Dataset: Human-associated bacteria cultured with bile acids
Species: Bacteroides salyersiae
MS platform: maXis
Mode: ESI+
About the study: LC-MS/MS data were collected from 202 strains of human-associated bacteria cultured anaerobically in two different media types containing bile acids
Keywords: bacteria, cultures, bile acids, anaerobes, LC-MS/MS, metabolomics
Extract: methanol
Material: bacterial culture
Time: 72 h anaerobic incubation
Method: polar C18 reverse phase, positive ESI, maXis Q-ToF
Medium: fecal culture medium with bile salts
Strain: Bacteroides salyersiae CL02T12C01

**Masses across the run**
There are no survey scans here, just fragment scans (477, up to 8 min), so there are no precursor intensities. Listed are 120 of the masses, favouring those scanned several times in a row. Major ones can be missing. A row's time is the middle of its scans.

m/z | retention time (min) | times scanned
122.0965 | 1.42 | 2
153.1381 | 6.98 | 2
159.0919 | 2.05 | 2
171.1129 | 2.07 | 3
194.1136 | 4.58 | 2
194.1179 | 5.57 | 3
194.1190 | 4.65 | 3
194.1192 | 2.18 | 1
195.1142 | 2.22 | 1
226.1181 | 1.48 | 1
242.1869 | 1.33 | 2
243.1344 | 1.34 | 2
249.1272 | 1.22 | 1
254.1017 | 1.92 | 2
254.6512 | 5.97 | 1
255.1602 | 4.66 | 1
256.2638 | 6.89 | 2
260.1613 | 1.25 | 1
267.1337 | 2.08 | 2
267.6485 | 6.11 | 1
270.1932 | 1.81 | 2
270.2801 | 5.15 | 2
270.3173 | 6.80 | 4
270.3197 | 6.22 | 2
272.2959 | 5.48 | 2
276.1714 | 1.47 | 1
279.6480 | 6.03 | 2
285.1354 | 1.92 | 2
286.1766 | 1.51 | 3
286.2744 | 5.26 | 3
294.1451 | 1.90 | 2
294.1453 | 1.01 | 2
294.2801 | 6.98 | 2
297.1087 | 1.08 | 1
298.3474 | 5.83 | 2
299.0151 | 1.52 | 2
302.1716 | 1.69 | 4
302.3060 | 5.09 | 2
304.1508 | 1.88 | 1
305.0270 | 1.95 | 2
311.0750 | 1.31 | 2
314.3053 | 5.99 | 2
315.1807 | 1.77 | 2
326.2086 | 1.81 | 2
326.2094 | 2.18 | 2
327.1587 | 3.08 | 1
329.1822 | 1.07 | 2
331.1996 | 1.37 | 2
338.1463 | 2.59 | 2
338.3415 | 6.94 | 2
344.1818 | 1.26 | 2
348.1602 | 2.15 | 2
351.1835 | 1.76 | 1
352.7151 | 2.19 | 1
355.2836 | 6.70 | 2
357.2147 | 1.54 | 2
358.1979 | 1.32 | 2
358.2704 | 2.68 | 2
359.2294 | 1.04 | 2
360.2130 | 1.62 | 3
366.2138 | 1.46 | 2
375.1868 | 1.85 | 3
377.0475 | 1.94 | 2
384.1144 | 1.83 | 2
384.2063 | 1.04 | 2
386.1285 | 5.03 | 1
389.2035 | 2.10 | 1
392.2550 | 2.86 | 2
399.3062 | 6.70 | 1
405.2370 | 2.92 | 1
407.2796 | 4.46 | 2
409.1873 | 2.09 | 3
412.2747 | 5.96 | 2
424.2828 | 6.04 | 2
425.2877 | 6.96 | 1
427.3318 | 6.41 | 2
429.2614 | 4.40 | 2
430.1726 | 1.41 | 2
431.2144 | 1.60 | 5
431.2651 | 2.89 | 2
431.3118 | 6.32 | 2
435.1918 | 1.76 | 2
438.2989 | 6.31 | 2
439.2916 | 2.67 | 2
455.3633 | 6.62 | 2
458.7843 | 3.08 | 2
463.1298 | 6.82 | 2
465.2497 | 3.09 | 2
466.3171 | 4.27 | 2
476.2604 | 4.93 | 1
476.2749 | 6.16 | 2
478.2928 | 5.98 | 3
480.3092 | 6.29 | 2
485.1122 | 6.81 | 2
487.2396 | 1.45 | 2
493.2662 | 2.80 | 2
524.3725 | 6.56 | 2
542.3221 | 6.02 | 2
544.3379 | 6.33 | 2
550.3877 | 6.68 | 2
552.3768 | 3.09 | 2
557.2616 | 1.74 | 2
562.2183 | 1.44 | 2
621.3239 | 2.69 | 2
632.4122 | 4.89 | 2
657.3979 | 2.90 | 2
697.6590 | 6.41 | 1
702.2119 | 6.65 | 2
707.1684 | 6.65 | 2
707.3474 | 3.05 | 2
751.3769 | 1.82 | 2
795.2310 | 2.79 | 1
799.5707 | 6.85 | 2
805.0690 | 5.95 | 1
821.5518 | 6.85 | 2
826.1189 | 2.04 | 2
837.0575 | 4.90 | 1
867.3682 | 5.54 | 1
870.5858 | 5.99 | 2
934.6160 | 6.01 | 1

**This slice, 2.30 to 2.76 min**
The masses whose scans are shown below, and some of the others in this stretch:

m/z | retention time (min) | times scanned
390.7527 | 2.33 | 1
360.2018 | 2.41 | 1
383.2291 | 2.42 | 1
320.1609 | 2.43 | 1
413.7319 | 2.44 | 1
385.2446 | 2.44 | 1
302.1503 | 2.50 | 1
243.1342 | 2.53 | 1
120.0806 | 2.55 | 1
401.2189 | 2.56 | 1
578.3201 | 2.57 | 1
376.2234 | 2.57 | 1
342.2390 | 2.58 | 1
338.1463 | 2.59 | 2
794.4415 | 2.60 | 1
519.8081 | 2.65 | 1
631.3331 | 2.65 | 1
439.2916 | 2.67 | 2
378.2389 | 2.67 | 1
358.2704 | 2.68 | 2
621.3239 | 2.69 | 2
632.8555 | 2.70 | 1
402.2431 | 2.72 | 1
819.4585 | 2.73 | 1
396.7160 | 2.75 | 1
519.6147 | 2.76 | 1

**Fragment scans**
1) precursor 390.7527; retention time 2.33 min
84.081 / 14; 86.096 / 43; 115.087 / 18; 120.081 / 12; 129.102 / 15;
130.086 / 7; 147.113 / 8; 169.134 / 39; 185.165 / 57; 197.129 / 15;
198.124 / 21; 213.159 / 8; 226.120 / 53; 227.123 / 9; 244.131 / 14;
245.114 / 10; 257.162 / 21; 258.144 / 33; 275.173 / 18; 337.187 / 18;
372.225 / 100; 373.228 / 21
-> Fragments with one fitting formula: 120.081 C8H10N+, 115.087 C5H11N2O+, 86.096 C5H12N+, 84.081 C5H10N+. No formula scored well. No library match.

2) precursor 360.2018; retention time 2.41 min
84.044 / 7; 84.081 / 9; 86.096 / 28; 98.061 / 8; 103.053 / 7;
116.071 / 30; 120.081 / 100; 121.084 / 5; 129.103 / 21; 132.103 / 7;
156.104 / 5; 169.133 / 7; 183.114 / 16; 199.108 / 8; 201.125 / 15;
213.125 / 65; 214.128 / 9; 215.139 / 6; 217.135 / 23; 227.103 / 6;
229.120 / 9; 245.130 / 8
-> Ion formula probably C17H30NO7+. This ion alone may not settle the call. (p = 0.77).
Peak assignments:
  120.081 = C8H10N+
  116.071 = C5H10NO2+
  103.053 = C8H7+
  98.061 = C5H8NO+
  86.096 = C5H12N+
  84.081 = C5H10N+
  84.044 = C4H6NO+

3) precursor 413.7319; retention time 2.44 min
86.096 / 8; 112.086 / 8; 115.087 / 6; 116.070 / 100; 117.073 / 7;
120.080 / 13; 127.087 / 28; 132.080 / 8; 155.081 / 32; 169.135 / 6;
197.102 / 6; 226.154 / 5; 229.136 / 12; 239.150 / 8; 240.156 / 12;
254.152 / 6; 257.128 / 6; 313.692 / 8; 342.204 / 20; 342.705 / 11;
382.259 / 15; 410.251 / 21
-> Fragments with one fitting formula: 132.080 C9H10N+, 127.087 C6H11N2O+, 120.080 C8H10N+, 116.070 C5H10NO2+, 115.087 C5H11N2O+, 112.086 C5H10N3+, 86.096 C5H12N+. No formula scored well. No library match.

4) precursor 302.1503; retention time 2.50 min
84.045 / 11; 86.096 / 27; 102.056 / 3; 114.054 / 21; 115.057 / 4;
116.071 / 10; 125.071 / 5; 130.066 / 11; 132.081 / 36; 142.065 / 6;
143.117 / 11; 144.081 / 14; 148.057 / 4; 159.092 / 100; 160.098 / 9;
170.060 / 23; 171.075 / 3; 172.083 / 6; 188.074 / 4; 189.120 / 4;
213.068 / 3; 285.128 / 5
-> [M+H]+ of C16H19N3O3; probably trp-pro, NC(Cc1c[nH]c2ccccc12)C(=O)N1CCCC1C(=O)O or a near isomer. (p = 0.77). Class: Carboxylic acids and derivatives.
Peak assignments:
  170.060 = C11H8NO+
  159.092 = C10H11N2+
  144.081 = C10H10N+
  143.117 = C7H15N2O+
  142.065 = C10H8N+
  132.081 = C9H10N+
  125.071 = C6H9N2O+
  116.071 = C5H10NO2+
  114.054 = C5H8NO2+
  86.096 = C5H12N+
  84.045 = C4H6NO+

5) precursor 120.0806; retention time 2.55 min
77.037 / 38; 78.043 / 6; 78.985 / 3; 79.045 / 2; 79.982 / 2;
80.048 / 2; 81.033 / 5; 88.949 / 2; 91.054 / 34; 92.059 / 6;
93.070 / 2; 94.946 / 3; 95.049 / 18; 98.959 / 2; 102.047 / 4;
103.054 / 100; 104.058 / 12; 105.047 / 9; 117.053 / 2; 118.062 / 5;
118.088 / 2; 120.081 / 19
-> The ion is C8H10N+. This scan alone may not settle the call. (p = 0.98).
Peak assignments:
  120.081 = precursor
  103.054 = C8H7+ (NH3 lost)
  91.054 = C7H7+ (CH3N lost)

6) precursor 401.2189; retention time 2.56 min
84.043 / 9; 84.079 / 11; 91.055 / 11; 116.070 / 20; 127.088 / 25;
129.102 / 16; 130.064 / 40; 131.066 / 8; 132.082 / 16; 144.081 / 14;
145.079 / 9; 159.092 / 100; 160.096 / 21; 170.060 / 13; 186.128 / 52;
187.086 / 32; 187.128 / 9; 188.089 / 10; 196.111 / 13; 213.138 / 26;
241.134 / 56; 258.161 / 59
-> [M+H]+ of C21H28N4O4; probably CC(C)C(NC(=O)C(N)Cc1c[nH]c2ccccc12)C(=O)N1CCCC1C(=O)O or a near isomer. (p = 0.72). Class: Carboxylic acids and derivatives.
Peak assignments:
  258.161 = C15H20N3O+
  241.134 = C15H17N2O+
  213.138 = C14H17N2+
  196.111 = C14H14N+
  187.086 = C11H11N2O+
  186.128 = C13H16N+
  170.060 = C11H8NO+
  159.092 = C10H11N2+
  144.081 = C10H10N+
  129.102 = C6H13N2O+
  116.070 = C5H10NO2+
  91.055 = C7H7+

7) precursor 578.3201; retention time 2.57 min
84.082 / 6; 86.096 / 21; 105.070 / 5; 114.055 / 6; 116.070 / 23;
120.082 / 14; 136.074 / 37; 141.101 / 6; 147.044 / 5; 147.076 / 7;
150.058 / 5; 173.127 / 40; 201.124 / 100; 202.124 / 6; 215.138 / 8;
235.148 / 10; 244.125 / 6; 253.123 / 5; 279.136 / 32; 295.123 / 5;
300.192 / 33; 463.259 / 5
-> C28H44N5O8+; most likely C28H43N5O8 as [M+H]+. No structure assigned. (p = 0.87). Class: Carboxylic acids and derivatives.
Structure candidates for C28H43N5O8 [M+H]+, most likely first:
  CC(C)CC(NC(=O)C(N)CO)C(=O)NC(C(=O)NC(Cc1ccc(O)cc1)C(=O)N1CCCC1C(=O)O)C(C)C (in silico), p=10%
  something else, p=90%
Peak assignments:
  300.192 = C14H26N3O4+
  295.123 = C21H15N2+
  279.136 = C17H17N3O+•
  253.123 = C17H17O2+
  244.125 = C5H18N5O6+
  235.148 = C18H19+
  215.138 = C10H19N2O3+
  201.124 = C9H17N2O3+
  147.076 = C5H11N2O3+
  147.044 = C9H7O2+
  141.101 = C7H13N2O+
  136.074 = C6H8N4+•
  120.082 = C8H10N+
  116.070 = C5H10NO2+
  114.055 = C5H8NO2+
  105.070 = C8H9+
  86.096 = C5H12N+

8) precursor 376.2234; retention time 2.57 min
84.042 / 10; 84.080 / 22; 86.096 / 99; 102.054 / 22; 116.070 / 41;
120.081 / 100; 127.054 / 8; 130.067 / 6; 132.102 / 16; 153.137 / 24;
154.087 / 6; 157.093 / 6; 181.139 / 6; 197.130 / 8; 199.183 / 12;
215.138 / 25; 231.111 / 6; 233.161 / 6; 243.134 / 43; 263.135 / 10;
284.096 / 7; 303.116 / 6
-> C20H30N3O4+; most likely C20H29N3O4 as [M+H]+. No structure assigned. (p = 0.81).
Structure candidates for C20H29N3O4 [M+H]+, most likely first:
  Leu-Phe-Pro, CC(C)CC(N)C(=O)NC(Cc1ccccc1)C(=O)N1CCCC1C(=O)O, p=22%
  Ile-Phe-Pro, CCC(C)C(N)C(=O)NC(Cc1ccccc1)C(=O)N1CCCC1C(=O)O, p=13%
  Phe-Leu-Pro, CC(C)CC(NC(=O)C(N)Cc1ccccc1)C(=O)N1CCCC1C(=O)O, p=11%
  Phe-Ile-Pro, CCC(C)C(NC(=O)C(N)Cc1ccccc1)C(=O)N1CCCC1C(=O)O, p=4%
  CC(C)CC(N)C(=O)NC(Cc1ccccc1)C(=O)NCC(=O)C1(C)CO1, p=3%
  something else, p=47%
Peak assignments:
  243.134 = C11H19N2O4+
  215.138 = C10H19N2O3+
  154.087 = C8H12NO2+
  132.102 = C6H14NO2+
  127.054 = C10H7+
  120.081 = C8H10N+
  116.070 = C5H10NO2+
  102.054 = C4H8NO2+
  86.096 = C5H12N+
  84.080 = C5H10N+

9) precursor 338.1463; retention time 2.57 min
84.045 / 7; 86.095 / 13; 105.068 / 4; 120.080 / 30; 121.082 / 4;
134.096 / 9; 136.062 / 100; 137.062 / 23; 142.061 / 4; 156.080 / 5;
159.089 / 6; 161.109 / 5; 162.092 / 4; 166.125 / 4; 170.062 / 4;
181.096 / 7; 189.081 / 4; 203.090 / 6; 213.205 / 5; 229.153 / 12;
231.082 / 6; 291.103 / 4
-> C14H20N5O5+; most likely C14H19N5O5 as [M+H]+. No structure assigned. (p = 0.85). Class: Purine nucleosides.
Structure candidates for C14H19N5O5 [M+H]+, most likely first:
  CCCC(=O)OC1C(O)C(CO)OC1n1cnc2c(N)ncnc21, p=7%
  CCCC(=O)OCC1OC(n2cnc3c(N)ncnc32)C(O)C1O, p=6%
  CC(C)C(=O)OC1C(CO)OC(n2cnc3c(N)ncnc32)C1O, p=3%
  CCOC(=O)CCC1OC(n2cnc3c(N)ncnc32)C(O)C1O, p=3%
  something else, p=81%
Peak assignments:
  162.092 = C10H12NO+
  156.080 = C11H10N+
  142.061 = C5H8N3O2+
  136.062 = C5H6N5+
  134.096 = C9H12N+
  120.080 = C8H10N+
  84.045 = C4H6NO+

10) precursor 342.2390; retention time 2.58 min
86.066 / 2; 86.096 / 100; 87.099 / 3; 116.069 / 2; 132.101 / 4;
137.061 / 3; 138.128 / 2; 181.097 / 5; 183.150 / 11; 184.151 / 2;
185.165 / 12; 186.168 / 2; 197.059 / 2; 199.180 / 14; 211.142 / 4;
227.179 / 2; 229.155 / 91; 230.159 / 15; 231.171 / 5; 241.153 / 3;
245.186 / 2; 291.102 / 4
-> [M+H]+ of C17H31N3O4; probably diprotin A, CCC(C)C(N)C(=O)N1CCCC1C(=O)NC(C(=O)O)C(C)CC or a near isomer. (p = 0.90). Class: Carboxylic acids and derivatives.
Structure candidates for C17H31N3O4 [M+H]+, most likely first:
  diprotin A, CCC(C)C(N)C(=O)N1CCCC1C(=O)NC(C(=O)O)C(C)CC, p=31%
  Leu-Pro-Ile, CCC(C)C(NC(=O)C1CCCN1C(=O)C(N)CC(C)C)C(=O)O, p=6%
  Ile-Pro-Leu, CCC(C)C(N)C(=O)N1CCCC1C(=O)NC(CC(C)C)C(=O)O, p=4%
  Leu-Pro-Leu, CC(C)CC(N)C(=O)N1CCCC1C(=O)NC(CC(C)C)C(=O)O, p=3%
  something else, p=56%
Peak assignments:
  231.171 = C11H23N2O3+
  229.155 = C11H21N2O3+
  199.180 = C11H23N2O+
  185.165 = C10H21N2O+
  183.150 = C10H19N2O+
  181.097 = C9H13N2O2+
  132.101 = C6H14NO2+
  86.096 = C5H12N+

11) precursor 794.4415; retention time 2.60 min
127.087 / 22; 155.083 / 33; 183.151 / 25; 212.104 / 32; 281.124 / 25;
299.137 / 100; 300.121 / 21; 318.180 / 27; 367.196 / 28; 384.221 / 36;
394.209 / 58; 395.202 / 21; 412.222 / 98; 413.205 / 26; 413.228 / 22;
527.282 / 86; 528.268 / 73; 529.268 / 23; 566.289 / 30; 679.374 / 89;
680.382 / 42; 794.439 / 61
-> Fragments with one fitting formula: 127.087 C6H11N2O+. No formula scored well. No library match.

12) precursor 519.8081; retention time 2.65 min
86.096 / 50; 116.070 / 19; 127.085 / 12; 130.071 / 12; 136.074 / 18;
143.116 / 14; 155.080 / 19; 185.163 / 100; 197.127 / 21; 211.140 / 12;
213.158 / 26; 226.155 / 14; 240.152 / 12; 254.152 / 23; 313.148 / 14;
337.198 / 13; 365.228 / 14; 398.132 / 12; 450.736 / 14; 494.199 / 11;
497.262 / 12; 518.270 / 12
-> Fragments with one fitting formula: 116.070 C5H10NO2+, 86.096 C5H12N+. No formula scored well. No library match.

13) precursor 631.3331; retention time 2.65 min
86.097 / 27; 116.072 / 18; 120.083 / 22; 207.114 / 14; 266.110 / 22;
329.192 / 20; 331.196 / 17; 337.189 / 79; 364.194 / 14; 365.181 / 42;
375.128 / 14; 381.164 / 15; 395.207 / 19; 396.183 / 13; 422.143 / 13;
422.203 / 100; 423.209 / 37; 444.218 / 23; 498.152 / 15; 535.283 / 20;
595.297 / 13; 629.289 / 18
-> Fragments with one fitting formula: 116.072 C5H10NO2+, 86.097 C5H12N+. No formula scored well. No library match.

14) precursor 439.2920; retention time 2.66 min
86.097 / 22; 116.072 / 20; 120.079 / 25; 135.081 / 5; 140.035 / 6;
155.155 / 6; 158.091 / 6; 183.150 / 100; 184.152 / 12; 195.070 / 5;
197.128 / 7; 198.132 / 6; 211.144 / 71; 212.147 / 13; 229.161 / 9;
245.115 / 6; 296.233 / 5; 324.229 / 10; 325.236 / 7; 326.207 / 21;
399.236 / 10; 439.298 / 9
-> C22H39N4O5+; most likely C22H38N4O5 as [M+H]+. No structure assigned. (p = 0.76).
Peak assignments:
  326.207 = C16H28N3O4+
  325.236 = C19H33O4+
  324.229 = C17H30N3O3+
  296.233 = C16H30N3O2+
  211.144 = C11H19N2O2+
  197.128 = C10H17N2O2+
  183.150 = C10H19N2O+
  135.081 = C9H11O+
  86.097 = C5H12N+

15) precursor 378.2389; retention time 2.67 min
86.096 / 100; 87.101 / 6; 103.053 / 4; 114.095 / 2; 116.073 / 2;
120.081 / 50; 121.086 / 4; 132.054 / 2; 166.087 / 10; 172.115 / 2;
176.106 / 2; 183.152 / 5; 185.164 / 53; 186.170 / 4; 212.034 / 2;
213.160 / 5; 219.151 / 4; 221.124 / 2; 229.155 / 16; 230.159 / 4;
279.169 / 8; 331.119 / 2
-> Tentatively Ile-Val-Phe, CCC(C)C(N)C(=O)NC(C(=O)NC(Cc1ccccc1)C(=O)O)C(C)C or a related isomer (C20H31N3O4, [M+H]+). (p = 0.52).
Structure candidates for C20H31N3O4 [M+H]+, most likely first:
  Ile-Val-Phe, CCC(C)C(N)C(=O)NC(C(=O)NC(Cc1ccccc1)C(=O)O)C(C)C, p=12%
  Leu-Val-Phe, CC(C)CC(N)C(=O)NC(C(=O)NC(Cc1ccccc1)C(=O)O)C(C)C, p=10%
  Val-Leu-Phe, CC(C)CC(NC(=O)C(N)C(C)C)C(=O)NC(Cc1ccccc1)C(=O)O, p=7%
  Val-Ile-Phe, CCC(C)C(NC(=O)C(N)C(C)C)C(=O)NC(Cc1ccccc1)C(=O)O, p=6%
  something else, p=65%
Peak assignments:
  279.169 = C15H23N2O3+ (C5H9NO lost)
  229.155 = C11H21N2O3+
  213.160 = C11H21N2O2+
  185.164 = C10H21N2O+
  120.081 = C8H10N+
  86.096 = C5H12N+

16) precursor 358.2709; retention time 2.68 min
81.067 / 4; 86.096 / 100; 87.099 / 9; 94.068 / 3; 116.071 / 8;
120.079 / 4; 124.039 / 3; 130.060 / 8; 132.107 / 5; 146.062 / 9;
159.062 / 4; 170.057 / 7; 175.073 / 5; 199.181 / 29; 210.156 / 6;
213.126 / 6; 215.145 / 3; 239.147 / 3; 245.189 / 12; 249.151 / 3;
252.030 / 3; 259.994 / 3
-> Ion formula probably C18H36N3O4+. (p = 0.58).
Peak assignments:
  245.189 = C17H25O+
  199.181 = C11H23N2O+
  170.057 = C6H8N3O3+
  130.060 = C4H8N3O2+
  116.071 = C5H10NO2+
  86.096 = C5H12N+

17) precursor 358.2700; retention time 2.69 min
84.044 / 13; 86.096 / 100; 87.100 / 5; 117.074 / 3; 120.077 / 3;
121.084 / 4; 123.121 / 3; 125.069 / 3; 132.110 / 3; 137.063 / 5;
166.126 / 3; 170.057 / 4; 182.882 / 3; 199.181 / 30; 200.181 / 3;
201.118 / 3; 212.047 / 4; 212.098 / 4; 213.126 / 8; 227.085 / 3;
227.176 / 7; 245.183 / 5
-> Ion formula probably C18H36N3O4+. (p = 0.58).
Peak assignments:
  227.176 = C12H23N2O2+
  199.181 = C11H23N2O+
  86.096 = C5H12N+
  84.044 = C4H6NO+

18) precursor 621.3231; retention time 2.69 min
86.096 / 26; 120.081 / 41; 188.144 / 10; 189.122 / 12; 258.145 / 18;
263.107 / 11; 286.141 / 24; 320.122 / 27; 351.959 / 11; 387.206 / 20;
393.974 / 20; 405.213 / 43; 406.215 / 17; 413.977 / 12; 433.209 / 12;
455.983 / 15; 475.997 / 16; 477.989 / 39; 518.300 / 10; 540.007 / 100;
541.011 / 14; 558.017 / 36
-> C29H45N6O9+; most likely C29H44N6O9 as [M+H]+. No structure assigned. (p = 0.75).
Peak assignments:
  518.300 = C26H40N5O6+
  387.206 = C22H29NO5+•
  263.107 = C18H15O2+
  258.145 = C11H20N3O4+
  188.144 = C13H18N+
  120.081 = C8H10N+
  86.096 = C5H12N+

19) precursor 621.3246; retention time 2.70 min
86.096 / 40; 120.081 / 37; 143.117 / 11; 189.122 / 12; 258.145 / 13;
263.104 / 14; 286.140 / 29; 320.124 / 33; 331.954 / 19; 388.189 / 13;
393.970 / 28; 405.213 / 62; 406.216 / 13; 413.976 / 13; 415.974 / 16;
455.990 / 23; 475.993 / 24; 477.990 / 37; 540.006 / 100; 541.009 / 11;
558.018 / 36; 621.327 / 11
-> C29H45N6O9+; most likely C29H44N6O9 as [M+H]+. No structure assigned. Some main peaks are unassigned, so the spectrum may be mixed.

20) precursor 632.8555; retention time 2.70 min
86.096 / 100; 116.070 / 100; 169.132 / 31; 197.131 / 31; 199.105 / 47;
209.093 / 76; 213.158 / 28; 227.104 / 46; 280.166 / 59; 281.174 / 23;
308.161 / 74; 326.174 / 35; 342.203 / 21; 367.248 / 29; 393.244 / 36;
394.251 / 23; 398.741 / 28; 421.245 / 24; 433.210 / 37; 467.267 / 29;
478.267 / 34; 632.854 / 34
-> Fragments with one fitting formula: 116.070 C5H10NO2+, 86.096 C5H12N+. No formula scored well. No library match.

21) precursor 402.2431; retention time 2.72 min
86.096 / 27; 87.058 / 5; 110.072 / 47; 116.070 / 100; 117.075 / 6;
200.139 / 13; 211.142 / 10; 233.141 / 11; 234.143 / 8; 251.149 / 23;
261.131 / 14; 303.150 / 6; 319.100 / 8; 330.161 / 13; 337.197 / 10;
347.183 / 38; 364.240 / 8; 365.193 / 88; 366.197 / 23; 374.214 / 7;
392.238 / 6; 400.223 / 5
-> Ion formula probably C19H36N3O4S+. This scan alone may not settle the call. (p = 0.67).
Structure candidates for C19H35N3O4S [M+H]+, most likely first:
  N-Acetylleucyl-leucyl-methioninal, CSCCC(C=O)NC(=O)C(CC(C)C)NC(=O)C(CC(C)C)NC(C)=O, p=29%
  something else, p=71%
Peak assignments:
  330.161 = C15H26N2O4S+•
  261.131 = C16H21OS+
  200.139 = C9H18N3O2+
  116.070 = C5H10NO2+
  110.072 = C5H8N3+
  86.096 = C5H12N+

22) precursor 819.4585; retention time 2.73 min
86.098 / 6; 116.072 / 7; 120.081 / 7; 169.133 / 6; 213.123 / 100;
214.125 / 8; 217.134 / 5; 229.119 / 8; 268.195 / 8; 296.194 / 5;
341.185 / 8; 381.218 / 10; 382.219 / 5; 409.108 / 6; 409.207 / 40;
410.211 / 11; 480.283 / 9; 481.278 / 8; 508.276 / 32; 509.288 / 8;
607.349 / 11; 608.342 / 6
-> Ion formula probably C39H63N8O11+. (p = 0.51).
Peak assignments:
  296.194 = C10H26N5O5+
  217.134 = C13H17N2O+
  213.123 = C10H17N2O3+
  169.133 = C9H17N2O+
  120.081 = C8H10N+

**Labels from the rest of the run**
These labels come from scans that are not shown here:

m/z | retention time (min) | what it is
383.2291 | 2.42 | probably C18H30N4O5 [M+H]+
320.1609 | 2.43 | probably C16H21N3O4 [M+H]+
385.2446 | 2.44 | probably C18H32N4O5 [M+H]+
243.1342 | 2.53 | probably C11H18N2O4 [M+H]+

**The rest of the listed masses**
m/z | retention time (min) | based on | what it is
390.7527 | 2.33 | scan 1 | unknown
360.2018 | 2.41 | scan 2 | tentatively C17H30NO7+
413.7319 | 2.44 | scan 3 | unknown
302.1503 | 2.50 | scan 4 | likely trp-pro or an isomer, C16H19N3O3 [M+H]+
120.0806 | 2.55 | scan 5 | probably C8H10N+
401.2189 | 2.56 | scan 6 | likely CC(C)C(NC(=O)C(N)Cc1c[nH]c2ccccc12)C(=O)N1CCCC1C(=O)O or an isomer, C21H28N4O4 [M+H]+
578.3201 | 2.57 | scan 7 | probably C28H43N5O8 [M+H]+
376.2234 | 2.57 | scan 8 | probably C20H29N3O4 [M+H]+
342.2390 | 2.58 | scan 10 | likely diprotin A or an isomer, C17H31N3O4 [M+H]+
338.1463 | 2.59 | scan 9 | probably C14H19N5O5 [M+H]+
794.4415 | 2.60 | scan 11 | unknown
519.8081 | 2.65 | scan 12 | unknown
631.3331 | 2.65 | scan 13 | unknown
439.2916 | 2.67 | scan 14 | probably C22H38N4O5 [M+H]+
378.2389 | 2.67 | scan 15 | tentatively Ile-Val-Phe or an isomer, C20H31N3O4 [M+H]+
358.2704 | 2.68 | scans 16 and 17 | tentatively C18H36N3O4+
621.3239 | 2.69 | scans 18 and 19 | probably C29H44N6O9 [M+H]+
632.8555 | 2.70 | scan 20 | unknown
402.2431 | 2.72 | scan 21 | tentatively C19H36N3O4S+
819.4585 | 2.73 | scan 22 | tentatively C39H63N8O11+
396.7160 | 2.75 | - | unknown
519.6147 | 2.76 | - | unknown